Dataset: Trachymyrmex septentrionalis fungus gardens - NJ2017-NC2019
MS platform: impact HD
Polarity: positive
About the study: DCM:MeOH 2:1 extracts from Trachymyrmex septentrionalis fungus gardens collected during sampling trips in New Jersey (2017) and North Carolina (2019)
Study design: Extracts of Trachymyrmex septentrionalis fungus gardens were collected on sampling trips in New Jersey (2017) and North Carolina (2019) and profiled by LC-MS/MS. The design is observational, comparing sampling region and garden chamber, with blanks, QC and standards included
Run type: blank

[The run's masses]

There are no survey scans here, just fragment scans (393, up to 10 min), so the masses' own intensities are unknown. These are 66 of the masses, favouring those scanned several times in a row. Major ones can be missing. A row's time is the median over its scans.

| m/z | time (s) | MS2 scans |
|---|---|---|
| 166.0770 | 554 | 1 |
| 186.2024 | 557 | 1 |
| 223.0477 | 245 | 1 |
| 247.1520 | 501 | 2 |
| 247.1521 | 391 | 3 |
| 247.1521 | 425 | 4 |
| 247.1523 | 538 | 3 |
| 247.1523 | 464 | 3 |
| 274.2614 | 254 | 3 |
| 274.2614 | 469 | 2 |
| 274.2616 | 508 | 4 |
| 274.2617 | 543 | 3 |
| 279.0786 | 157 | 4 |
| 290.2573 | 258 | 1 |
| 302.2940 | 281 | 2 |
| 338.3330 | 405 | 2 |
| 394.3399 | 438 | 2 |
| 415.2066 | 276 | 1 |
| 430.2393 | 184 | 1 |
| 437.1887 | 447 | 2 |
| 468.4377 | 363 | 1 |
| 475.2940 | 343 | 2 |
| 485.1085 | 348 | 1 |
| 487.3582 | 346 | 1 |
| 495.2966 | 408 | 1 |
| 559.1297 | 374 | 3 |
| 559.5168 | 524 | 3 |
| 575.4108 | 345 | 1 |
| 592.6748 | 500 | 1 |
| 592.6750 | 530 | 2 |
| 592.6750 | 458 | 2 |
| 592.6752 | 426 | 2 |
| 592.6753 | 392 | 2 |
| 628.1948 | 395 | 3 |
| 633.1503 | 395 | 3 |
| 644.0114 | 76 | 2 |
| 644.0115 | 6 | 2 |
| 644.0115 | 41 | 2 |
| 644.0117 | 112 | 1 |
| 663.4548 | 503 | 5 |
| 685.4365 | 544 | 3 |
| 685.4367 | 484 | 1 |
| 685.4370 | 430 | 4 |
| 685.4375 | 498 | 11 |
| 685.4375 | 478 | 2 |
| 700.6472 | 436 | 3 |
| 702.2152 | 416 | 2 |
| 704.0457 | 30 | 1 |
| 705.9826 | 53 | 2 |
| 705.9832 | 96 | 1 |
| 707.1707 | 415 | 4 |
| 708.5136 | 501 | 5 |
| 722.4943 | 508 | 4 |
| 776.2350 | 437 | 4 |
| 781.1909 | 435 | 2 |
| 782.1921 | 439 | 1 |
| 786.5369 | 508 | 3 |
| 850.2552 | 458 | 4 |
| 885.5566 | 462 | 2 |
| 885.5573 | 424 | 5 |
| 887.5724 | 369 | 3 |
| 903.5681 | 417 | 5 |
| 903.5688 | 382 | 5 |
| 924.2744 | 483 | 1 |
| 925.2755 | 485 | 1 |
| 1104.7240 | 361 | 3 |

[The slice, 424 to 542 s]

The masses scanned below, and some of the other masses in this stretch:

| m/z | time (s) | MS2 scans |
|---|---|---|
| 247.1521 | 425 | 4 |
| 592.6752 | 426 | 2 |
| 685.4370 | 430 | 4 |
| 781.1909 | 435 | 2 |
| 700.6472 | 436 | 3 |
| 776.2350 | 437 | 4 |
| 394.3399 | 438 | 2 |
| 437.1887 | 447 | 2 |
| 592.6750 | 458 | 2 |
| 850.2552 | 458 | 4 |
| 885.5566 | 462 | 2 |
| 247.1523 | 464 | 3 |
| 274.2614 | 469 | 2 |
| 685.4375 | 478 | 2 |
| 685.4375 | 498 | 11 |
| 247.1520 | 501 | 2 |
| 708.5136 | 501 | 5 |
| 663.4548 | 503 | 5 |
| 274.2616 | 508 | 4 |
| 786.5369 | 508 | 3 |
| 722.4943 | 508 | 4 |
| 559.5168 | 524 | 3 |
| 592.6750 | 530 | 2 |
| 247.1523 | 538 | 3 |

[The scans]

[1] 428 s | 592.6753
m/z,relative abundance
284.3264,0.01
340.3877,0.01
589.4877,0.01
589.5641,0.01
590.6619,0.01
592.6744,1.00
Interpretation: Best ion formula, uncertain: C41H86N+. This spectrum alone may not be enough to confirm it.

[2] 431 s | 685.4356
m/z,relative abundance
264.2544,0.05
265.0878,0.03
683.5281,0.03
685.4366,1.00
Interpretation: Ion formula C42H63NaO4P+; adduct and structure open. Another ion of the same compound would help confirm this.

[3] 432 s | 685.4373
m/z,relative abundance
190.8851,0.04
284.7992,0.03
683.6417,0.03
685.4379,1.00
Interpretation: Ion formula C42H63NaO4P+; adduct and structure open. Another ion of the same compound would help confirm this.

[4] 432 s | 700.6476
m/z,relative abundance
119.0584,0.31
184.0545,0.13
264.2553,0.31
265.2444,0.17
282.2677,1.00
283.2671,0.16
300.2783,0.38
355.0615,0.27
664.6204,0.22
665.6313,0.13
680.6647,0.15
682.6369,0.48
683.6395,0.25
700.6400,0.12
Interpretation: Best ion formula, uncertain: C42H86NO6+. A better scan would help confirm this.

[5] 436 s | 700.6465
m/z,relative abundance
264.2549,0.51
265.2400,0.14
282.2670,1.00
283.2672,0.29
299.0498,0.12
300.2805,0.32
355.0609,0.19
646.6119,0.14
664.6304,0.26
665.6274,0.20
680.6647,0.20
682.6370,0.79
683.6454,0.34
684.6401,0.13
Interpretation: Best ion formula, uncertain: C42H86NO6+. A better scan would help confirm this.

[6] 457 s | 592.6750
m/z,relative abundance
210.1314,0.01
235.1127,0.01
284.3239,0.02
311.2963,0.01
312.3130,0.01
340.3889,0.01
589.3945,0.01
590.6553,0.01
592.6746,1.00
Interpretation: Best ion formula, uncertain: C41H86N+. This spectrum alone may not be enough to confirm it.

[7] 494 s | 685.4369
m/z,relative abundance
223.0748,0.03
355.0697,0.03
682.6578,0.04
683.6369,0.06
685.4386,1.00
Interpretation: Ion formula C42H63NaO4P+; adduct and structure open. Another ion of the same compound would help confirm this.

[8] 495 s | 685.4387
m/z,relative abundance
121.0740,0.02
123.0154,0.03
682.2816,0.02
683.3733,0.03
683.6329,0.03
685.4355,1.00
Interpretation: Ion formula C42H63NaO4P+; adduct and structure open. Another ion of the same compound would help confirm this.

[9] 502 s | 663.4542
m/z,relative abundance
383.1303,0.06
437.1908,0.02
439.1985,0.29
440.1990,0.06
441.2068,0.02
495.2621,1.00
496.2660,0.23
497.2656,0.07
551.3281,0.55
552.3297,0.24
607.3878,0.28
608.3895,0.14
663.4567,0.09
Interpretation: Ion formula C42H64O4P+; adduct and structure open. A better scan would help confirm this.

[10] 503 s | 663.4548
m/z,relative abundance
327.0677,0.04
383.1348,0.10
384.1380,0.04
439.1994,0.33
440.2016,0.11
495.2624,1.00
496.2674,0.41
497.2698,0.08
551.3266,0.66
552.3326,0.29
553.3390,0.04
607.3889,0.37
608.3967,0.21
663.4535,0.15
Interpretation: Ion formula C42H64O4P+; adduct and structure open. A better scan would help confirm this.

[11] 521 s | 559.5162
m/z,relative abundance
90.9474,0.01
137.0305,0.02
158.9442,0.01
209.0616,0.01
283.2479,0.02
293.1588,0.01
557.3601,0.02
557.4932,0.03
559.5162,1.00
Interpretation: Reads as inorganic or metal-containing ion. A better scan would help confirm this.

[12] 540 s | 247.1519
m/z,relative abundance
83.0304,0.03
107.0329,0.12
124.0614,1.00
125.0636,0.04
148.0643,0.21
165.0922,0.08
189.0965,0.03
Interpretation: Unknown.

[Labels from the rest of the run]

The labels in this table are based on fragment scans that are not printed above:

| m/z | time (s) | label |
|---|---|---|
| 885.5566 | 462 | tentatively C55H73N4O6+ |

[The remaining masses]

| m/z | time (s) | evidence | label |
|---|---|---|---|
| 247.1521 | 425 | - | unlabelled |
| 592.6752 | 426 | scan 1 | tentatively C41H86N+ |
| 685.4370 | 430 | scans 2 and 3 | probably C42H63NaO4P+ |
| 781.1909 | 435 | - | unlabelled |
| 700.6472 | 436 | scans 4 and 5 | tentatively C42H86NO6+ |
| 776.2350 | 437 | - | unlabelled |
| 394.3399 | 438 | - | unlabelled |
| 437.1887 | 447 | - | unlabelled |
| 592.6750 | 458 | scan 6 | tentatively C41H86N+ |
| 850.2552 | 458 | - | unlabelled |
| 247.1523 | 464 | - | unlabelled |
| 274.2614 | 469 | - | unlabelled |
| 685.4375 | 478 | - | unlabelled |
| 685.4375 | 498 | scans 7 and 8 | probably C42H63NaO4P+ |
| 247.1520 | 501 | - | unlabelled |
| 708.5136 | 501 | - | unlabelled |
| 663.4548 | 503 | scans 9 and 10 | probably C42H64O4P+ |
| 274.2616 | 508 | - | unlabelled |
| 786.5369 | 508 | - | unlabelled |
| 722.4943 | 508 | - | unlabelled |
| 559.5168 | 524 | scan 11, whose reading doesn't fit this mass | unlabelled |
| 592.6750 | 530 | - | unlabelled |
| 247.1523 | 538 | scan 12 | unlabelled |